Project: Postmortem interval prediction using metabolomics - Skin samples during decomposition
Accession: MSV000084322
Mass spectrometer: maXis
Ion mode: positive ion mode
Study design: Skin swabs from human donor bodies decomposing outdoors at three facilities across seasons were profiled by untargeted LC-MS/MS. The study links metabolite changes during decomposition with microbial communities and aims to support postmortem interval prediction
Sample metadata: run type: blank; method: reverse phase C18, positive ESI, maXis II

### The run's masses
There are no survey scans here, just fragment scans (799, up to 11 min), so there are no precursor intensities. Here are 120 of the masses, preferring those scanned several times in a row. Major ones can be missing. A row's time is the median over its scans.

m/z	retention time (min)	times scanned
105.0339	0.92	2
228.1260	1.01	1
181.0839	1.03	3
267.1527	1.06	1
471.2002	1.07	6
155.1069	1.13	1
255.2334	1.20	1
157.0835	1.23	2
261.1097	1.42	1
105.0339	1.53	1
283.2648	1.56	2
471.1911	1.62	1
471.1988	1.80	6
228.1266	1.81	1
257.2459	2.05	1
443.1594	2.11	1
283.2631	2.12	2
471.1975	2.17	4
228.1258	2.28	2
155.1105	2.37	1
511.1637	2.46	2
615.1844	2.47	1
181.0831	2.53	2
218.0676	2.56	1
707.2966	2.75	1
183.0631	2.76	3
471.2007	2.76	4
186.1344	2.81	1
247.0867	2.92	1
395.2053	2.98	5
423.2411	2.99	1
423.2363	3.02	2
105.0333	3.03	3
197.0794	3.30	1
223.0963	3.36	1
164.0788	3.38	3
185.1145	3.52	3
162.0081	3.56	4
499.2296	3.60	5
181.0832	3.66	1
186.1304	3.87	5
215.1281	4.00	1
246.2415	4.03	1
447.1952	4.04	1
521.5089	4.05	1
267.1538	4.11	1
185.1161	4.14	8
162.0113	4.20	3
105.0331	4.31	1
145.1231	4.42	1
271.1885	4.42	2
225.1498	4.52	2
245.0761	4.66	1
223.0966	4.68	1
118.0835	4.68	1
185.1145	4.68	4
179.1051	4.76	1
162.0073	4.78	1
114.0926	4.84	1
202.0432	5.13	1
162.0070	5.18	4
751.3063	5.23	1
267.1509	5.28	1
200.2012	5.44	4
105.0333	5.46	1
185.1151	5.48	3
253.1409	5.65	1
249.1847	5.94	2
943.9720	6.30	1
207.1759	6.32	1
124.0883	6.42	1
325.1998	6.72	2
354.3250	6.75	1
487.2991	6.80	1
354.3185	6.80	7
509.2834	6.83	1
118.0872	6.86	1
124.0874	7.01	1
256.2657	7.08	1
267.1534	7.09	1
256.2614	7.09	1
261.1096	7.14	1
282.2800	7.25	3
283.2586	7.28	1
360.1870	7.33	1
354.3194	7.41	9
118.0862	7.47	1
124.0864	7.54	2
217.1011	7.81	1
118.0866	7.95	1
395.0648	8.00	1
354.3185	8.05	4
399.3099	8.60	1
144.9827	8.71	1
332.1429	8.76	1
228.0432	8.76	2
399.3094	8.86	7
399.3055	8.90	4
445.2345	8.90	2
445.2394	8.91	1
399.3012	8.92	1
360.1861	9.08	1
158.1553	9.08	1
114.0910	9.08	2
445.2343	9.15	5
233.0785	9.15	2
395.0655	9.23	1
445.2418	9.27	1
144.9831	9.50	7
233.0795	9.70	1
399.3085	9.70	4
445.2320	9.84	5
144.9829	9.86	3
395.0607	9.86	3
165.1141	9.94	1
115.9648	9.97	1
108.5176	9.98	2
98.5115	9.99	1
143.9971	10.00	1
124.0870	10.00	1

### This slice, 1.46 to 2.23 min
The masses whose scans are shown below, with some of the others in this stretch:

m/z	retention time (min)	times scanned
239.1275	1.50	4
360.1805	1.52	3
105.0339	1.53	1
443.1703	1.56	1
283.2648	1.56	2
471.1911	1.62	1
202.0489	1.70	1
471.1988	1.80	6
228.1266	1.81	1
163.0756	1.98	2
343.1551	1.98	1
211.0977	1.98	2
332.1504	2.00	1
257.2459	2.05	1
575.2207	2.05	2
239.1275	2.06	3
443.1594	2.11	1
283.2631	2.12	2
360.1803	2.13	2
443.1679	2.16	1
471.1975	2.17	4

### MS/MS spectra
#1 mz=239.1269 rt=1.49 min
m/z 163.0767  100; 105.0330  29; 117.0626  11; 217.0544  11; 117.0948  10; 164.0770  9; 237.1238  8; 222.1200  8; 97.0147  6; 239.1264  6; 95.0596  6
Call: Likely formula C13H18O4 ([M+H]+, ion C13H19O4+). (p = 0.93). Class: Benzene and substituted derivatives. This scan alone may not settle the call.
Chance of each structure for C13H18O4 [M+H]+:
1-(2-hydroxypropoxy)propan-2-yl benzoate, CC(O)COCC(C)OC(=O)c1ccccc1 17%
1-(1-hydroxypropan-2-yloxy)propan-2-yl benzoate, CC(CO)OCC(C)OC(=O)c1ccccc1 8%
2-(2-hydroxypropoxy)propyl benzoate, CC(O)COC(C)COC(=O)c1ccccc1 8%
3-(3-hydroxypropoxy)propyl benzoate, O=C(OCCCOCCCO)c1ccccc1 5%
2-(1-hydroxypropan-2-yloxy)propyl benzoate, CC(CO)OC(C)COC(=O)c1ccccc1 4%
not listed 58%
Annotated peaks:
163.0767 = C10H11O2+ loss of C3H8O2
105.0330 = C7H5O+

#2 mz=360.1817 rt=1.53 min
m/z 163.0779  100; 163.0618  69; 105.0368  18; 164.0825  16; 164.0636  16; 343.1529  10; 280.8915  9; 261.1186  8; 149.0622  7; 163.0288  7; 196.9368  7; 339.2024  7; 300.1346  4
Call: Composition C20H26NO5+; not identified further. This scan alone may not settle the call. Much of the strong signal is not assigned to this ion.

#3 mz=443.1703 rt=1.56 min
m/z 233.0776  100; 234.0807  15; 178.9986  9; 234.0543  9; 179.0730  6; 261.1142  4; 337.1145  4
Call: Composition C22H28NaO8+; not identified further. This scan alone may not settle the call. (p = 0.92).
Annotated peaks:
261.1142 = C15H17O4+
233.0776 = C11H14NaO4+

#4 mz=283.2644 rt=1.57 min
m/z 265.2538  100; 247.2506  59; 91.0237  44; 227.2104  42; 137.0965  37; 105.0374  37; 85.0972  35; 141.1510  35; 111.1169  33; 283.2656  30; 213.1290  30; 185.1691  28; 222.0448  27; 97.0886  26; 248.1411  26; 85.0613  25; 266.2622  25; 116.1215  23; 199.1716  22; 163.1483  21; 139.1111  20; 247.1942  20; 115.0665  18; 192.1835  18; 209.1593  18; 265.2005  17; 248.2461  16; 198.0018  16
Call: Composition C18H35O2+; not identified further. This scan alone may not settle the call. Much of the strong signal is not assigned to this ion.

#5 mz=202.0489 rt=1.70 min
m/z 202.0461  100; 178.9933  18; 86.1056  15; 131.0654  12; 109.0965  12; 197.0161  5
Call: Best ion formula, uncertain: C9H9NNaO3+. Another ion of the same compound would help confirm this.

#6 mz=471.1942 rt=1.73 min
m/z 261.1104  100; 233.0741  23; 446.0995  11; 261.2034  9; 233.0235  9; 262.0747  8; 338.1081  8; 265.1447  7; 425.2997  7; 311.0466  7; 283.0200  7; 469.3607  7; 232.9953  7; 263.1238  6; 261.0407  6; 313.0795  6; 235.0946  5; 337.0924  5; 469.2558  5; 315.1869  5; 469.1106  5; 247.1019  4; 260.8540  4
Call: Likely formula C24H32O8 ([M+Na]+, ion C24H32NaO8+). This scan alone may not settle the call. (p = 0.73).
Annotated peaks:
283.0200 = C13H8NaO6+
265.1447 = C15H21O4+
263.1238 = C13H20NaO4+
261.0407 = C13H9O6+

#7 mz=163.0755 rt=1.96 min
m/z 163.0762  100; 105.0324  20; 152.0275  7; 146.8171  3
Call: Likely formula C10H10O2 ([M+H]+, ion C10H11O2+). (p = 0.85).
Annotated peaks:
163.0762 = precursor
105.0324 = C7H5O+ loss of C3H6O

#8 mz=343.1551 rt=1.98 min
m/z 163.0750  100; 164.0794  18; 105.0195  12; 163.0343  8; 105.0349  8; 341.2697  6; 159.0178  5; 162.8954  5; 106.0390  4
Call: [M+H]+ of C20H22O5; best candidate, uncertain: Di(propylene glycol) dibenzoate, CC(COCC(C)OC(=O)c1ccccc1)OC(=O)c1ccccc1. This scan alone may not settle the call. (p = 0.61).
Chance of each structure for C20H22O5 [M+H]+:
Di(propylene glycol) dibenzoate, CC(COCC(C)OC(=O)c1ccccc1)OC(=O)c1ccccc1 61%
3-(3-benzoyloxypropoxy)propyl benzoate, O=C(OCCCOCCCOC(=O)c1ccccc1)c1ccccc1 9%
2-(2-benzoyloxypropoxy)propyl benzoate, CC(COC(=O)c1ccccc1)OCC(C)OC(=O)c1ccccc1 6%
not listed 24%
Annotated peaks:
163.0750 = C10H11O2+
105.0349 = C7H5O+
105.0195 = C3H5O4+

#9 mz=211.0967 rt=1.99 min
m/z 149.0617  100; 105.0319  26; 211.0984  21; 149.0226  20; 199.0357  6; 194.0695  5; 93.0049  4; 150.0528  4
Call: Composition C11H15O4+; not identified further. This scan alone may not settle the call. Much of the strong signal is not assigned to this ion.

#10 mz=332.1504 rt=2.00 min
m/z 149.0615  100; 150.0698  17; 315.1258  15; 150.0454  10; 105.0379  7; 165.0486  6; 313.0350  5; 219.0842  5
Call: Best ion formula, uncertain: C18H22NO5+. This scan alone may not settle the call. (p = 0.87).
Annotated peaks:
315.1258 = C18H19O5+ loss of NH3
149.0615 = C9H9O2+

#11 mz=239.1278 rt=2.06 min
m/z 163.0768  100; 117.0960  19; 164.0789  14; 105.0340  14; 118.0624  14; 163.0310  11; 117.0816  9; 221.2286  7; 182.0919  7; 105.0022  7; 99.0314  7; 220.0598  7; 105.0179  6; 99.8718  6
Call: Likely formula C13H18O4 ([M+H]+, ion C13H19O4+). (p = 0.93). Class: Benzene and substituted derivatives. This scan alone may not settle the call.
Chance of each structure for C13H18O4 [M+H]+:
1-(2-hydroxypropoxy)propan-2-yl benzoate, CC(O)COCC(C)OC(=O)c1ccccc1 17%
1-(1-hydroxypropan-2-yloxy)propan-2-yl benzoate, CC(CO)OCC(C)OC(=O)c1ccccc1 8%
2-(2-hydroxypropoxy)propyl benzoate, CC(O)COC(C)COC(=O)c1ccccc1 8%
3-(3-hydroxypropoxy)propyl benzoate, O=C(OCCCOCCCO)c1ccccc1 5%
2-(1-hydroxypropan-2-yloxy)propyl benzoate, CC(CO)OC(C)COC(=O)c1ccccc1 4%
not listed 58%
Annotated peaks:
163.0768 = C10H11O2+ loss of C3H8O2
105.0340 = C7H5O+
105.0179 = C3H5O4+

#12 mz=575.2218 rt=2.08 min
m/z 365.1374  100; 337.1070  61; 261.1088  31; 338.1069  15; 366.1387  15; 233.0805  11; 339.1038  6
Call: Likely formula C31H36O9 ([M+Na]+, ion C31H36NaO9+). (p = 0.77).
Annotated peaks:
339.1038 = C14H20NaO8+
261.1088 = C13H18NaO4+

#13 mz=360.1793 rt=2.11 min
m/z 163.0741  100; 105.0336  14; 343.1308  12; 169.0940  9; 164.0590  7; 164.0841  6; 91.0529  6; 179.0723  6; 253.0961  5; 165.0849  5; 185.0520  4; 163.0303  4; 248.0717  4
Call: [M+NH4]+ of C20H22O5; a weak lead is Di(propylene glycol) dibenzoate, CC(COCC(C)OC(=O)c1ccccc1)OC(=O)c1ccccc1 or something close to it. This scan alone may not settle the call. (p = 0.60).
Chance of each structure for C20H22O5 [M+NH4]+:
Di(propylene glycol) dibenzoate, CC(COCC(C)OC(=O)c1ccccc1)OC(=O)c1ccccc1 26%
2-(2-benzoyloxypropoxy)propyl benzoate, CC(COC(=O)c1ccccc1)OCC(C)OC(=O)c1ccccc1 9%
2-(1-benzoyloxypropan-2-yloxy)propyl benzoate, CC(COC(=O)c1ccccc1)OC(C)COC(=O)c1ccccc1 8%
3-(3-benzoyloxypropoxy)propyl benzoate, O=C(OCCCOCCCOC(=O)c1ccccc1)c1ccccc1 6%
not listed 51%
Annotated peaks:
163.0741 = C10H11O2+
105.0336 = C7H5O+
91.0529 = C7H7+

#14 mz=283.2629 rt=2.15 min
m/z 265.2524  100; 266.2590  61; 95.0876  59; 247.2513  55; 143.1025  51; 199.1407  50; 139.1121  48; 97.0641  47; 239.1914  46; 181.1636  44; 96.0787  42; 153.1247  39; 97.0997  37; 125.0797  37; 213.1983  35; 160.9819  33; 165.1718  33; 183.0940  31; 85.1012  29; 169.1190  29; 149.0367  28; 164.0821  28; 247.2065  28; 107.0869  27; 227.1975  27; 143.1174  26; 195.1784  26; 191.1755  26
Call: Likely formula C18H34O2 ([M+H]+, ion C18H35O2+). Much of the strong signal is not assigned to this ion.

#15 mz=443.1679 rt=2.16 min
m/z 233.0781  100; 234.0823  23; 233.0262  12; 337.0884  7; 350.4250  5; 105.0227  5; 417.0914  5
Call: Composition C22H28NaO8+; not identified further. This scan alone may not settle the call. (p = 0.94).
Annotated peaks:
233.0781 = C11H14NaO4+
233.0262 = C6H10NaO8+

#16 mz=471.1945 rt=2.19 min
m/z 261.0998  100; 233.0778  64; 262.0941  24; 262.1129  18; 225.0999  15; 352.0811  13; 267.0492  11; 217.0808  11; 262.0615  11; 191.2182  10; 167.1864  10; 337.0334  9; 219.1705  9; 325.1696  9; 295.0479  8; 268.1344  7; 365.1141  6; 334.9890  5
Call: Likely formula C24H32O8 ([M+Na]+, ion C24H32NaO8+). This scan alone may not settle the call. (p = 0.75).
Annotated peaks:
295.0479 = C13H11O8+
261.0998 = C11H17O7+
233.0778 = C11H14NaO4+
219.1705 = C13H24NaO+

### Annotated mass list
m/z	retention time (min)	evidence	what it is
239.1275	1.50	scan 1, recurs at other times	probably C13H18O4 [M+H]+ (perhaps background, or a peak's tail)
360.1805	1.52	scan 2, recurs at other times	probably C20H26NO5+ (the spectrum may be mixed) (perhaps background, or a peak's tail)
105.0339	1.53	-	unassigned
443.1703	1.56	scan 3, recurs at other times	probably C22H28NaO8+ (perhaps background, or a peak's tail)
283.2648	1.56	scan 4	probably C18H35O2+ (the spectrum may be mixed)
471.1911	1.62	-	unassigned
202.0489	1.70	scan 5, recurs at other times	tentatively C9H9NNaO3+ (perhaps background, or a peak's tail)
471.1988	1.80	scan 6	probably C24H32O8 [M+Na]+
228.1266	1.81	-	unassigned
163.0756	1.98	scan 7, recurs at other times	probably C10H10O2 [M+H]+ (perhaps background, or a peak's tail)
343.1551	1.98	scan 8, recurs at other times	tentatively Di(propylene glycol) dibenzoate, C20H22O5 [M+H]+, usually a lab contaminant (perhaps background, or a peak's tail)
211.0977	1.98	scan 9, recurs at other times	probably C11H15O4+ (the spectrum may be mixed) (perhaps background, or a peak's tail)
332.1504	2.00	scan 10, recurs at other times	tentatively C18H22NO5+ (perhaps background, or a peak's tail)
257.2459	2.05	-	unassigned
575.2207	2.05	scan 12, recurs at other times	probably C31H36O9 [M+Na]+ (perhaps background, or a peak's tail)
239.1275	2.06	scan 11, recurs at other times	probably C13H18O4 [M+H]+ (perhaps background, or a peak's tail)
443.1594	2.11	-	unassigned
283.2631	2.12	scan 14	probably C18H34O2 [M+H]+ (the spectrum may be mixed)
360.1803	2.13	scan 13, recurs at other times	tentatively Di(propylene glycol) dibenzoate or an isomer, C20H22O5 [M+NH4]+, usually a lab contaminant (perhaps background, or a peak's tail)
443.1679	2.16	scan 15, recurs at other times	probably C22H28NaO8+ (perhaps background, or a peak's tail)
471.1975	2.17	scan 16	probably C24H32O8 [M+Na]+